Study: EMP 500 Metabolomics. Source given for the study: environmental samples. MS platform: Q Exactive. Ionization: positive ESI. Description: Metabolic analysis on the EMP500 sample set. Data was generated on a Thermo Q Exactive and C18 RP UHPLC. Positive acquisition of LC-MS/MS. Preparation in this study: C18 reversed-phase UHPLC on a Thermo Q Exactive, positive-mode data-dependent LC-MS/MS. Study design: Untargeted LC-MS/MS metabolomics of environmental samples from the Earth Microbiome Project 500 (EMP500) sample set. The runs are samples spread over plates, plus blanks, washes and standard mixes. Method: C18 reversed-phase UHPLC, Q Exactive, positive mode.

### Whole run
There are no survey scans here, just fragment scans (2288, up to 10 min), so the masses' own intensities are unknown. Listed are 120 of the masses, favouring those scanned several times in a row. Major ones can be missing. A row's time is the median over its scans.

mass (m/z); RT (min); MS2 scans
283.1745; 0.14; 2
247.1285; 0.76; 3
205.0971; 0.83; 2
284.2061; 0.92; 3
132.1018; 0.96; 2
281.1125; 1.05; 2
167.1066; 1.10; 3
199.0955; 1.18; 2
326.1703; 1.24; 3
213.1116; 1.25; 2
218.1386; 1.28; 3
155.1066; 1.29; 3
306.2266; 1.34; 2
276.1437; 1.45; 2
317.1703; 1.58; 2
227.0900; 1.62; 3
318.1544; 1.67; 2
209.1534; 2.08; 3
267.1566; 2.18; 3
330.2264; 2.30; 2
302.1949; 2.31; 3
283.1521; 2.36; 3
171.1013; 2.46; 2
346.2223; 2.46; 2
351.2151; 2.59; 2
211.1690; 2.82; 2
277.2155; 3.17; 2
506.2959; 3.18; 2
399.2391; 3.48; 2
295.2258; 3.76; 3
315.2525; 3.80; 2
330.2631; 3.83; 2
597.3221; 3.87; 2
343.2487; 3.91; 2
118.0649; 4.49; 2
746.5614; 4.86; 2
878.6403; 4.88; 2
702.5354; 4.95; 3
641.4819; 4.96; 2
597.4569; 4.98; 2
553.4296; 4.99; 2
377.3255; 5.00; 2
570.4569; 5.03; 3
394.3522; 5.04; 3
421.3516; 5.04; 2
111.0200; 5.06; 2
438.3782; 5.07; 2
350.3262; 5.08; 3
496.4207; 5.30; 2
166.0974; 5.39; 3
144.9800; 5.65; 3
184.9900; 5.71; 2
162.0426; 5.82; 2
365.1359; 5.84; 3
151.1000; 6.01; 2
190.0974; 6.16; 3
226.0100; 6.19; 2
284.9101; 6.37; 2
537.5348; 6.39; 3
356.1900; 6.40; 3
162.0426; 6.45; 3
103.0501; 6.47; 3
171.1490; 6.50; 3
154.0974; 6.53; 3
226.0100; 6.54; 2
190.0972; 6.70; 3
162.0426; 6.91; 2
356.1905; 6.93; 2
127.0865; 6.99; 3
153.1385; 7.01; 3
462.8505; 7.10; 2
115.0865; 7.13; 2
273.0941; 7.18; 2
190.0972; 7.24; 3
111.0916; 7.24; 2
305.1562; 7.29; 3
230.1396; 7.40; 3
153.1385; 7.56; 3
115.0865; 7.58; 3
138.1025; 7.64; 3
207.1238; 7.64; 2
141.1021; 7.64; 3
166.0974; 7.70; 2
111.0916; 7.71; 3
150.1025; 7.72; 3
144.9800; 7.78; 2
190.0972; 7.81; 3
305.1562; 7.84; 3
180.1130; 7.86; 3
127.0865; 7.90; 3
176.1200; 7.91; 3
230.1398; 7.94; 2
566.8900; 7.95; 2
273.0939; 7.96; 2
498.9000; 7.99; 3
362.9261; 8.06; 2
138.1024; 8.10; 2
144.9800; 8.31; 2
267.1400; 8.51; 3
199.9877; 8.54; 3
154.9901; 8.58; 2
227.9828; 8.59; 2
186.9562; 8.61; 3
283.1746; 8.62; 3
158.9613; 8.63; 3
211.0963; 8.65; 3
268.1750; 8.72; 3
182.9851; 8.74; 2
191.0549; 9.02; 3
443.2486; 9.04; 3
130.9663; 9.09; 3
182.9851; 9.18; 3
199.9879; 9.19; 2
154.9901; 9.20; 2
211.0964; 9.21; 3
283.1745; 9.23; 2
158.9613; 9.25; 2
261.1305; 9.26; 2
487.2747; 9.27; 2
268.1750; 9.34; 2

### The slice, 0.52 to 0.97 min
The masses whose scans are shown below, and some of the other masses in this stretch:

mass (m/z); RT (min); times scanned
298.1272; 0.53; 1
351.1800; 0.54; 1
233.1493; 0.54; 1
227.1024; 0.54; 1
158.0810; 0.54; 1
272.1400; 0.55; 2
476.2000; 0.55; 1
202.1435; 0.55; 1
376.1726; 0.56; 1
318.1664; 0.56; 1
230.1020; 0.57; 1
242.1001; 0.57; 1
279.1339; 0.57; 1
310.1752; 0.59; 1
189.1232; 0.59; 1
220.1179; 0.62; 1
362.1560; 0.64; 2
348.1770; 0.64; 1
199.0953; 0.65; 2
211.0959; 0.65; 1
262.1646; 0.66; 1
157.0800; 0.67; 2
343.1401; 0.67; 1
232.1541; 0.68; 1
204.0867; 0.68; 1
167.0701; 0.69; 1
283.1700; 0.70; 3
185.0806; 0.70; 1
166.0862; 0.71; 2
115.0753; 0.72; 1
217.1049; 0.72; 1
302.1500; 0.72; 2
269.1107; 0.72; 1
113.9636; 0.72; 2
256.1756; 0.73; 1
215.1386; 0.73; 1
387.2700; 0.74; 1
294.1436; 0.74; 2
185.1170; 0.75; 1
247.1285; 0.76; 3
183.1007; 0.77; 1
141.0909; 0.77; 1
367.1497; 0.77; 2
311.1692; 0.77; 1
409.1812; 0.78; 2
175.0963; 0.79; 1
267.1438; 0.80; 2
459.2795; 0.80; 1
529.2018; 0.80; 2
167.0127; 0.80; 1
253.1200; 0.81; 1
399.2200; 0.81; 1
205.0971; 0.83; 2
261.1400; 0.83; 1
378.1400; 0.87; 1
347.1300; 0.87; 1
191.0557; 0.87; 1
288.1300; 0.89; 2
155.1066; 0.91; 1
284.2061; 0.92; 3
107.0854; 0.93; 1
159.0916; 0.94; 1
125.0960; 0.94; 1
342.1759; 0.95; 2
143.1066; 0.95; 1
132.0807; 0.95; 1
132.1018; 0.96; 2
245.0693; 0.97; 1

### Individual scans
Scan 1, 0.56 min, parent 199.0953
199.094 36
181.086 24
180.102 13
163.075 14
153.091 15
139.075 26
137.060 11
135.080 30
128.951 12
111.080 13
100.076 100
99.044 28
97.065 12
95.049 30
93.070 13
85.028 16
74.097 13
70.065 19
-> Precursor loses H2O to 181.086, CH2O2 to 153.091, C2H4O2 to 139.075, CH2O2 + H2O to 135.080. Small ions: 135.080 C9H11O+, 111.080 C7H11O+, 99.044 C5H7O2+, 97.065 C6H9O+, 95.049 C6H7O+, 93.070 C7H9+, 85.028 C4H5O2+, 70.065 C4H8N+. Possible markers: 70.065 (proline immonium).

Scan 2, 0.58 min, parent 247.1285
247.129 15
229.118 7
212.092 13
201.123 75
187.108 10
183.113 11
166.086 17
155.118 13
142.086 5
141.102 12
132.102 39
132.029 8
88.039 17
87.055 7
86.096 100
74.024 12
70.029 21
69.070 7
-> C10H19N2O5+; most likely C10H18N2O5 as [M+H]+. No structure assigned.
Chance of each structure for C10H18N2O5 [M+H]+: beta-Aspartylleucine, CC(C)CC(NC(=O)CC(N)C(=O)O)C(=O)O (43%); Asp-Ile, CCC(C)C(NC(=O)C(N)CC(=O)O)C(=O)O (3%); something else (54%)
Peaks: 69.070 C5H9+; 70.029 C3H4NO+; 74.024 C2H4NO2+; 86.096 C5H12N+; 87.055 C3H7N2O+; 88.039 C3H6NO2+; 132.029 C4H6NO4+; 132.102 C6H14NO2+; 141.102 C7H13N2O+; 142.086 C7H12NO2+; 155.118 C8H15N2O+; 166.086 C9H12NO2+; 183.113 C9H15N2O2+; 187.108 C8H15N2O3+; 201.123 C9H17N2O3+; 212.092 C10H14NO4+; 229.118 C10H17N2O4+; 247.129 C10H19N2O5+ precursor

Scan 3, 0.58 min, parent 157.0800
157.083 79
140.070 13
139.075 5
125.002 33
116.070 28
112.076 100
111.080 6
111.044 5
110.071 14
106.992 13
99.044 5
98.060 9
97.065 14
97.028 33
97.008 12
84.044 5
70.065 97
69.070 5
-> Small ions: 70.065 C4H8N+, 69.070 C5H9+. Possible markers: 70.065 (proline immonium).

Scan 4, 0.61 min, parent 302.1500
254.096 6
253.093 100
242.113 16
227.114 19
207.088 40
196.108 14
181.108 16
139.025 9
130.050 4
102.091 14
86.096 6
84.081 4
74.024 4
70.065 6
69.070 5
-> Small ions: 102.091 C5H12NO+, 86.096 C5H12N+, 70.065 C4H8N+.

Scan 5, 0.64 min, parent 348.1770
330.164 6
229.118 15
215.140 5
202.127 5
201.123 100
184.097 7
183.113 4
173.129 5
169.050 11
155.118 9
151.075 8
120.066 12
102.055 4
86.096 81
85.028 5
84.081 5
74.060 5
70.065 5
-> C14H26N3O7+; most likely C14H25N3O7 as [M+H]+. No structure assigned.
Chance of each structure for C14H25N3O7 [M+H]+: Asp-Leu-Thr, CC(C)CC(NC(=O)C(N)CC(=O)O)C(=O)NC(C(=O)O)C(C)O (20%); Asp-Ile-Thr, CCC(C)C(NC(=O)C(N)CC(=O)O)C(=O)NC(C(=O)O)C(C)O (13%); something else (67%)
Peaks: 70.065 C4H8N+; 74.060 C3H8NO+; 84.081 C5H10N+; 85.028 C4H5O2+; 86.096 C5H12N+; 102.055 C4H8NO2+; 120.066 C4H10NO3+; 151.075 C9H11O2+; 155.118 C8H15N2O+; 169.050 C8H9O4+; 173.129 C8H17N2O2+; 183.113 C9H15N2O2+; 184.097 C9H14NO3+; 201.123 C9H17N2O3+; 215.140 C10H19N2O3+; 229.118 C10H17N2O4+

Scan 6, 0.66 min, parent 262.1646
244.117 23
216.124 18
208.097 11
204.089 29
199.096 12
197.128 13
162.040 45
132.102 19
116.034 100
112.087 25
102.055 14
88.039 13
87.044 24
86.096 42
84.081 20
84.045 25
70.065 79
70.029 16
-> Composition C12H24NO5+; not identified further. This scan alone may not settle the call.
Peaks: 87.044 C4H7O2+; 162.040 C5H8NO5+; 199.096 C10H15O4+; 216.124 C10H18NO4+

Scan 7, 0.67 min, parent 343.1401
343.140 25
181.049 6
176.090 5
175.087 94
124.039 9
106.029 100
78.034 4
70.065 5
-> C17H19N4O4+; most likely C17H18N4O4 as [M+H]+. No structure assigned.
Chance of each structure for C17H18N4O4 [M+H]+: 2,5-bis(pyridine-3-carbonylamino)pentanoic acid, O=C(NCCCC(NC(=O)c1cccnc1)C(=O)O)c1cccnc1 (53%); something else (47%)
Peaks: 70.065 C4H8N+; 78.034 C5H4N+; 106.029 C6H4NO+; 124.039 C6H6NO2+; 175.087 C10H11N2O+; 181.049 C9H9O4+; 343.140 C17H19N4O4+ precursor

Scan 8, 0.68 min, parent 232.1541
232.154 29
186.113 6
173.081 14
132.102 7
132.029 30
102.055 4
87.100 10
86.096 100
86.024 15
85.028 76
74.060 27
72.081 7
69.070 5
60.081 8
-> Lipid: CAR 4:0 (C11H21NO4, [M+H]+).
Peaks: 60.081 C3H10N+; 69.070 C5H9+; 72.081 C4H10N+; 74.060 C3H8NO+; 85.028 C4H5O2+; 86.024 C3H4NO2+; 86.096 C5H12N+; 102.055 C4H8NO2+; 132.029 C4H6NO4+; 132.102 C6H14NO2+; 173.081 C8H13O4+; 186.113 C9H16NO3+; 232.154 C11H22NO4+ precursor

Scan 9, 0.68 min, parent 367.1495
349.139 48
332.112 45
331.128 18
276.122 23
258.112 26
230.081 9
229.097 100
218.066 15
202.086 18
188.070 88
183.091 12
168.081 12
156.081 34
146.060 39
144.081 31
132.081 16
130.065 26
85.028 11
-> Tentative: 1-beta-D-Glucopyranosyl-L-tryptophan (C17H22N2O7, [M+H]+), NC(Cc1cn(C2OC(CO)C(O)C(O)C2O)c2ccccc12)C(=O)O, or a close isomer.
Peaks: 85.028 C4H5O2+; 130.065 C9H8N+; 132.081 C9H10N+; 144.081 C10H10N+; 146.060 C9H8NO+; 156.081 C11H10N+; 168.081 C12H10N+; 183.091 C12H11N2+; 188.070 C11H10NO2+; 202.086 C12H12NO2+; 218.066 C8H12NO6+; 229.097 C13H13N2O2+; 230.081 C13H12NO3+; 258.112 C15H16NO3+; 276.122 C15H18NO4+; 332.112 C17H18NO6+

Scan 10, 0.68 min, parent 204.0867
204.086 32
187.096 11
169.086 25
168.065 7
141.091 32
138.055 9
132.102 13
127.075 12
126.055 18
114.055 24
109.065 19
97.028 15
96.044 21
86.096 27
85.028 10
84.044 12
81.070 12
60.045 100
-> Composition C8H14NO5+; not identified further.
Peaks: 60.045 C2H6NO+; 81.070 C6H9+; 84.044 C4H6NO+; 85.028 C4H5O2+; 86.096 C5H12N+; 96.044 C5H6NO+; 97.028 C5H5O2+; 109.065 C7H9O+; 114.055 C5H8NO2+; 126.055 C6H8NO2+; 127.075 C7H11O2+; 132.102 C6H14NO2+; 138.055 C7H8NO2+; 168.065 C8H10NO3+; 204.086 C8H14NO5+ precursor

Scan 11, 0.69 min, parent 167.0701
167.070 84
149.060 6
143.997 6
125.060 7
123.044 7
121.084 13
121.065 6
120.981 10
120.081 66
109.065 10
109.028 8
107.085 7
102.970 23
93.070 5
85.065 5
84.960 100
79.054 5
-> Small ions: 125.060 C7H9O2+, 123.044 C7H7O2+, 121.065 C8H9O+, 109.065 C7H9O+, 109.028 C6H5O2+, 107.085 C8H11+, 93.070 C7H9+, 85.065 C5H9O+, 79.054 C6H7+.

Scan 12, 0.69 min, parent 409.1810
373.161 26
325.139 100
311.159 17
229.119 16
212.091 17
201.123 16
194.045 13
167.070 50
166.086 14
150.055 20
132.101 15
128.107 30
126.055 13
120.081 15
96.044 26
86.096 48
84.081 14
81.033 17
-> C16H29N2O10+; most likely C16H28N2O10 as [M+H]+. No structure assigned. Likely class: Carboxylic acids and derivatives.
Peaks: 81.033 C5H5O+; 84.081 C5H10N+; 86.096 C5H12N+; 96.044 C5H6NO+; 120.081 C8H10N+; 126.055 C6H8NO2+; 128.107 C7H14NO+; 132.101 C6H14NO2+; 150.055 C8H8NO2+; 166.086 C9H12NO2+; 167.070 C9H11O3+; 194.045 C9H8NO4+; 201.123 C9H17N2O3+; 212.091 C10H14NO4+; 311.159 C15H23N2O5+; 325.139 C15H21N2O6+; 373.161 C16H25N2O8+

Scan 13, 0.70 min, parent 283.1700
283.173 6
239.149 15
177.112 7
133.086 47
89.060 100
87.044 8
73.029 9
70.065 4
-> Small ions: 133.086 C6H13O3+, 89.060 C4H9O2+, 87.044 C4H7O2+, 73.029 C3H5O2+. Possible markers: 133.086 (polyethylene glycol unit), 89.060 (polyethylene glycol unit).

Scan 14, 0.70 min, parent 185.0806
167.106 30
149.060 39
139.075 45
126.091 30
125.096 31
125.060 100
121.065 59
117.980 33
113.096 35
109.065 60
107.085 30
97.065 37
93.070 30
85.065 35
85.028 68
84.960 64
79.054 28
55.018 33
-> Precursor loses 2 H2O to 149.060, CH2O2 to 139.075, C2H4O2 to 125.060, CH2O2 + H2O to 121.065. Small ions: 125.096 C8H13O+, 125.060 C7H9O2+, 121.065 C8H9O+, 113.096 C7H13O+, 109.065 C7H9O+, 107.085 C8H11+, 97.065 C6H9O+, 93.070 C7H9+, 85.065 C5H9O+, 85.028 C4H5O2+, 79.054 C6H7+, 55.018 C3H3O+.

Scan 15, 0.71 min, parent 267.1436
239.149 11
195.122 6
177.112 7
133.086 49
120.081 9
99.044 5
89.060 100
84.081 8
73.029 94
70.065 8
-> C11H23O7+; most likely C11H22O7 as [M+H]+. No structure assigned. Likely class: Carboxylic acids and derivatives.
Chance of each structure for C11H22O7 [M+H]+: O=COCCOCCOCCOCCOCCO (in silico) (22%); something else (78%)
Peaks: 73.029 C3H5O2+; 89.060 C4H9O2+; 99.044 C5H7O2+; 133.086 C6H13O3+; 177.112 C8H17O4+; 195.122 C8H19O5+; 239.149 C10H23O6+

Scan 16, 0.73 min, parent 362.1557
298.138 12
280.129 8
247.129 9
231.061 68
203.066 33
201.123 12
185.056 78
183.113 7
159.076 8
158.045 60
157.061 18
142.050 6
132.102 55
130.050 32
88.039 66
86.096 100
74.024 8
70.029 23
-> C14H24N3O8+; most likely C14H23N3O8 as [M+H]+. No structure assigned. Likely class: Polypeptides.
Chance of each structure for C14H23N3O8 [M+H]+: Asp-Asp-Ile, CCC(C)C(NC(=O)C(CC(=O)O)NC(=O)C(N)CC(=O)O)C(=O)O (13%); Asp-Asp-Leu, CC(C)CC(NC(=O)C(CC(=O)O)NC(=O)C(N)CC(=O)O)C(=O)O (11%); something else (76%)
Peaks: 70.029 C3H4NO+; 74.024 C2H4NO2+; 86.096 C5H12N+; 88.039 C3H6NO2+; 130.050 C5H8NO3+; 132.102 C6H14NO2+; 142.050 C6H8NO3+; 157.061 C6H9N2O3+; 158.045 C6H8NO4+; 159.076 C6H11N2O3+; 183.113 C9H15N2O2+; 185.056 C7H9N2O4+; 201.123 C9H17N2O3+; 203.066 C7H11N2O5+; 231.061 C8H11N2O6+; 247.129 C10H19N2O5+; 280.129 C13H18N3O4+; 298.138 C13H20N3O5+

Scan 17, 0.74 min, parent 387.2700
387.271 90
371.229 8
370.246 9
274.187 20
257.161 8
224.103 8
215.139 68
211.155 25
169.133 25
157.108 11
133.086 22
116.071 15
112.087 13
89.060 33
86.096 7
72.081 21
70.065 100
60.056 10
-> C17H35N6O4+; most likely C17H34N6O4 as [M+H]+. No structure assigned.
Peaks: 70.065 C4H8N+; 72.081 C4H10N+; 86.096 C5H12N+; 112.087 C5H10N3+; 116.071 C5H10NO2+; 157.108 C6H13N4O+; 169.133 C9H17N2O+; 211.155 C10H19N4O+; 215.139 C10H19N2O3+; 257.161 C11H21N4O3+; 274.187 C11H24N5O3+; 387.271 C17H35N6O4+ precursor

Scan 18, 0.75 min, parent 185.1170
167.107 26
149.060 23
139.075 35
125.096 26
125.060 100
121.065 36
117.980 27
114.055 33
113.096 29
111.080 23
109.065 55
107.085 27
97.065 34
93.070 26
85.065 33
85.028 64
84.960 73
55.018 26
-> Precursor loses H2O to 167.107, C2H6O to 139.075, C2H4O2 to 125.096. Small ions: 125.096 C8H13O+, 125.060 C7H9O2+, 114.055 C5H8NO2+, 113.096 C7H13O+, 111.080 C7H11O+, 109.065 C7H9O+, 107.085 C8H11+, 97.065 C6H9O+, 93.070 C7H9+, 85.065 C5H9O+, 85.028 C4H5O2+, 55.018 C3H3O+.

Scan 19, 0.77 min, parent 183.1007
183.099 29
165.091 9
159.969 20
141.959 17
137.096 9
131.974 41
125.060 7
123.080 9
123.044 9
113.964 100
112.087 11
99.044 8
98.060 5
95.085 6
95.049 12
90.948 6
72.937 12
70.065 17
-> Small ions: 137.096 C9H13O+, 125.060 C7H9O2+, 123.080 C8H11O+, 123.044 C7H7O2+, 112.087 C5H10N3+, 99.044 C5H7O2+, 95.085 C7H11+, 95.049 C6H7O+.

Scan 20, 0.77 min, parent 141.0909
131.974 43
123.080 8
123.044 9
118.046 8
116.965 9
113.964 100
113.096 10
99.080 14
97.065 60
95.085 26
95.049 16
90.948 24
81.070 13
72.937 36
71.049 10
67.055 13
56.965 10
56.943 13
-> Composition C8H13O2+; not identified further. Much of the strong signal is not assigned to this ion.

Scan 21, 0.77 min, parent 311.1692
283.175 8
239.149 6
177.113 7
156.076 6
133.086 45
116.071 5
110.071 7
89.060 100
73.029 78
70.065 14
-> Small ions: 156.076 C6H10N3O2+, 133.086 C6H13O3+, 110.071 C5H8N3+, 89.060 C4H9O2+, 73.029 C3H5O2+, 70.065 C4H8N+. Possible markers: 133.086 (polyethylene glycol unit), 89.060 (polyethylene glycol unit).

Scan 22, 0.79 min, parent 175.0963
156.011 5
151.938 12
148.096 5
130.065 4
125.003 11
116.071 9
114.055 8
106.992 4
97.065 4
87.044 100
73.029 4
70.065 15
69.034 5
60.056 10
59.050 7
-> Small ions: 116.071 C5H10NO2+, 114.055 C5H8NO2+, 87.044 C4H7O2+, 70.065 C4H8N+, 69.034 C4H5O+, 59.050 C3H7O+.

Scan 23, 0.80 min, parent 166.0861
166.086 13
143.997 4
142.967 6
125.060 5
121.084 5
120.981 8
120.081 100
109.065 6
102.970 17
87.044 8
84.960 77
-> Likely Phenylalanine, NC(Cc1ccccc1)C(=O)O (C9H11NO2, [M+H]+).
Chance of each structure for C9H11NO2 [M+H]+: Phenylalanine, NC(Cc1ccccc1)C(=O)O (81%); something else (19%)
Peaks: 87.044 C4H7O2+; 109.065 C7H9O+; 120.081 C8H10N+ phenylalanine immonium; 125.060 C7H9O2+; 166.086 C9H12NO2+ precursor

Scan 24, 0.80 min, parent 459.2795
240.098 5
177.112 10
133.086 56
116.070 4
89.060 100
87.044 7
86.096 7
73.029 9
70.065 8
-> [M+H]+ of C20H42O11; best candidate, uncertain: decaethylene glycol, OCCOCCOCCOCCOCCOCCOCCOCCOCCOCCO. Likely class: Organooxygen compounds.
Chance of each structure for C20H42O11 [M+H]+: decaethylene glycol, OCCOCCOCCOCCOCCOCCOCCOCCOCCOCCO (65%); something else (35%)
Peaks: 73.029 C3H5O2+; 87.044 C4H7O2+; 89.060 C4H9O2+; 133.086 C6H13O3+; 177.112 C8H17O4+

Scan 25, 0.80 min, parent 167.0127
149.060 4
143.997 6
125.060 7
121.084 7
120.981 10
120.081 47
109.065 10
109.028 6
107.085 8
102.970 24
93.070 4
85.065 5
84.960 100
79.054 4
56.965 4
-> Likely calcium adduct ion: CaC5H7N2O2+. This scan alone may not settle the call.

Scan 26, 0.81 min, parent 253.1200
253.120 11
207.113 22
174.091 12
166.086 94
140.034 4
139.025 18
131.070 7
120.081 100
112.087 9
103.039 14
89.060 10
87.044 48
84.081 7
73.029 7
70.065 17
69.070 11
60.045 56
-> Small ions: 131.070 C6H11O3+, 120.081 C8H10N+, 112.087 C5H10N3+, 103.039 C4H7O3+, 89.060 C4H9O2+, 87.044 C4H7O2+, 84.081 C5H10N+, 73.029 C3H5O2+, 70.065 C4H8N+, 69.070 C5H9+, 60.045 C2H6NO+. Possible markers: 120.081 (phenylalanine immonium), 70.065 (proline immonium).

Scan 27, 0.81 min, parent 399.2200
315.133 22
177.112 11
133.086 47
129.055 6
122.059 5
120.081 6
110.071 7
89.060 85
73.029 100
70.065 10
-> C17H35O10+; most likely C17H34O10 as [M+H]+. No structure assigned.
Chance of each structure for C17H34O10 [M+H]+: O=COCCOCCOCCOCCOCCOCCOCCOCCO (in silico) (17%); O=C(O)CCOCCOCCOCCOCCOCCOCCOCCO (15%); something else (68%)
Peaks: 73.029 C3H5O2+; 89.060 C4H9O2+; 129.055 C6H9O3+; 133.086 C6H13O3+; 177.112 C8H17O4+

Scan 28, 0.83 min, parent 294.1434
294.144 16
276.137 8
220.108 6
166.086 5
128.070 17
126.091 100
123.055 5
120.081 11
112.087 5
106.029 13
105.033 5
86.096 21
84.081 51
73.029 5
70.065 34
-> C14H20N3O4+; most likely C14H19N3O4 as [M+H]+. No structure assigned.
Chance of each structure for C14H19N3O4 [M+H]+: CC(=O)NC(CCCCNC(=O)c1cccnc1)C(=O)O (in silico) (12%); CC(=O)NCCCCC(NC(=O)c1cccnc1)C(=O)O (in silico) (7%); something else (81%)
Peaks: 70.065 C4H8N+; 73.029 C3H5O2+; 84.081 C5H10N+; 86.096 C5H12N+; 105.033 C7H5O+; 106.029 C6H4NO+; 112.087 C5H10N3+; 120.081 C8H10N+; 123.055 C6H7N2O+; 126.091 C7H12NO+; 128.070 C6H10NO2+; 166.086 C9H12NO2+; 220.108 C11H14N3O2+; 294.144 C14H20N3O4+ precursor

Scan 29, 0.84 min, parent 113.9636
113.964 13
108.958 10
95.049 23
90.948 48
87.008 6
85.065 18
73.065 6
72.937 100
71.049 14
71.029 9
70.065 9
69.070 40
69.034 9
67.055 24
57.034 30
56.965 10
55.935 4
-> Likely iron adduct ion: FeC2H4NO+.

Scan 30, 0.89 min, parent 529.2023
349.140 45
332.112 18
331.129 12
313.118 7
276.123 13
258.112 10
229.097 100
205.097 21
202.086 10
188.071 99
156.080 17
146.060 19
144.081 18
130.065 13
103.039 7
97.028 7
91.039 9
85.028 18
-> C23H33N2O12+; most likely C23H32N2O12 as [M+H]+. No structure assigned.
Peaks: 85.028 C4H5O2+; 91.039 C3H7O3+; 97.028 C5H5O2+; 103.039 C4H7O3+; 130.065 C9H8N+; 144.081 C10H10N+; 146.060 C9H8NO+; 156.080 C11H10N+; 188.071 C11H10NO2+; 202.086 C12H12NO2+; 205.097 C11H13N2O2+; 229.097 C13H13N2O2+; 258.112 C15H16NO3+; 276.123 C15H18NO4+; 331.129 C17H19N2O5+; 332.112 C17H18NO6+; 349.140 C17H21N2O6+

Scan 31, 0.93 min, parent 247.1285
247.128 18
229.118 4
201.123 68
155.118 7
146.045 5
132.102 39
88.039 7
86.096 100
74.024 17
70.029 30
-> Composition C10H19N2O5+; not identified further.
Peaks: 70.029 C3H4NO+; 74.024 C2H4NO2+; 86.096 C5H12N+; 88.039 C3H6NO2+; 132.102 C6H14NO2+; 146.045 C5H8NO4+; 155.118 C8H15N2O+; 201.123 C9H17N2O3+; 229.118 C10H17N2O4+; 247.128 C10H19N2O5+ precursor

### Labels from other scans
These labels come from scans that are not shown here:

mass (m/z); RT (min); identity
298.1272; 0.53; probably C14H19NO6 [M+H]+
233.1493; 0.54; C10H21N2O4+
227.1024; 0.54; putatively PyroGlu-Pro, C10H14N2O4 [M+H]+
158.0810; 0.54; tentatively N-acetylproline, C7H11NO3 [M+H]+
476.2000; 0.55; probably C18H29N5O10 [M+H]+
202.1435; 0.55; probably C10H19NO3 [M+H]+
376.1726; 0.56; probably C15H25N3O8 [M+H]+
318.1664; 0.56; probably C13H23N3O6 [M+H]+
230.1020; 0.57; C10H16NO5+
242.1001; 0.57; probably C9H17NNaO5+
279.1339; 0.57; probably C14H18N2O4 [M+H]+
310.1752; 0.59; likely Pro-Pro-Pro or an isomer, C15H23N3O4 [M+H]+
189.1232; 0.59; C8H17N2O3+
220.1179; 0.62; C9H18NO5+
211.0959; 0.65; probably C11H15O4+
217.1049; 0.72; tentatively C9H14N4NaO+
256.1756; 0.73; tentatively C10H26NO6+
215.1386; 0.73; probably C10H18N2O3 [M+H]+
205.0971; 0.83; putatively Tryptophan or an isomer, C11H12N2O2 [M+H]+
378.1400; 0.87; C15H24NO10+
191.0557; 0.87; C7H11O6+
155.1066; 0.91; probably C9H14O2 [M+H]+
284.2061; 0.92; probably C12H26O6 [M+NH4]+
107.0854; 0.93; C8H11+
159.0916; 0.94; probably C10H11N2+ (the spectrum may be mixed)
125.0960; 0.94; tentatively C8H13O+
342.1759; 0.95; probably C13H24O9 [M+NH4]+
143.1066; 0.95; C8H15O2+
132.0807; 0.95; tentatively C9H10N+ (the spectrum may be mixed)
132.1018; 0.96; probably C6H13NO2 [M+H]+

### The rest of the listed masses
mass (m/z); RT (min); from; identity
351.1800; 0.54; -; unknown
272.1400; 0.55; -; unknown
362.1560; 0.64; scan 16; probably C14H23N3O8 [M+H]+
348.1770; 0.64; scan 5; probably C14H25N3O7 [M+H]+
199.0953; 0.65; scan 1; unknown
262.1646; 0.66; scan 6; probably C12H24NO5+
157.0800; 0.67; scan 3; unknown
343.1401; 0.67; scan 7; probably C17H18N4O4 [M+H]+
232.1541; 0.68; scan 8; CAR 4:0, C11H21NO4 [M+H]+
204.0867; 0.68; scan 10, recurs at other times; C8H14NO5+ (perhaps background, or a peak's tail)
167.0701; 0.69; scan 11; unknown
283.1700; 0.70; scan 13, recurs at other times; unknown (perhaps background, or a peak's tail)
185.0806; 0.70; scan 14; unknown
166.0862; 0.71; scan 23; likely Phenylalanine, C9H11NO2 [M+H]+
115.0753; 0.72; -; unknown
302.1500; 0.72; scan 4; unknown
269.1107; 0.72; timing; probably [M+Na]+ of the molecule that gives 247.1285 (C10H18N2O5)
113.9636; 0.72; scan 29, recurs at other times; probably an iron adduct ion (perhaps background, or a peak's tail)
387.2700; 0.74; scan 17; probably C17H34N6O4 [M+H]+
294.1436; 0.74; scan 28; probably C14H19N3O4 [M+H]+
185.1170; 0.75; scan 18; unknown
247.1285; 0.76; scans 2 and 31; probably C10H18N2O5 [M+H]+
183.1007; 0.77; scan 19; unknown
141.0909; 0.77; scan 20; probably C8H13O2+ (the spectrum may be mixed)
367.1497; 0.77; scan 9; tentatively 1-beta-D-Glucopyranosyl-L-tryptophan or an isomer, C17H22N2O7 [M+H]+
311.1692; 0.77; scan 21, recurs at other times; unknown (perhaps background, or a peak's tail)
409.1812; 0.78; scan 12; probably C16H28N2O10 [M+H]+
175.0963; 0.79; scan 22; unknown
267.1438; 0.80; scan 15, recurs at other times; probably C11H22O7 [M+H]+ (perhaps background, or a peak's tail)
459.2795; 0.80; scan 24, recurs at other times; tentatively decaethylene glycol, C20H42O11 [M+H]+, usually a lab contaminant (perhaps background, or a peak's tail)
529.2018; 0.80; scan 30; probably C23H32N2O12 [M+H]+
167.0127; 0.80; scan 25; probably a calcium adduct ion
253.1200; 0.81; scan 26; unknown
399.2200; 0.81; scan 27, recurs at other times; probably C17H34O10 [M+H]+ (perhaps background, or a peak's tail)
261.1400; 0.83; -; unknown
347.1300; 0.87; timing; probably [M+Na]+ of the molecule that gives 342.1759 (C13H24O9)
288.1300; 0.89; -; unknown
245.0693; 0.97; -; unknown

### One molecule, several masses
- At 0.76 min, 2 masses probably come from one molecule, C10H18N2O5: 247.1285 [M+H]+ and 269.1107 [M+Na]+.
- At 0.95 min, 2 masses probably come from one molecule, C13H24O9: 342.1759 [M+NH4]+ and 347.1300 [M+Na]+.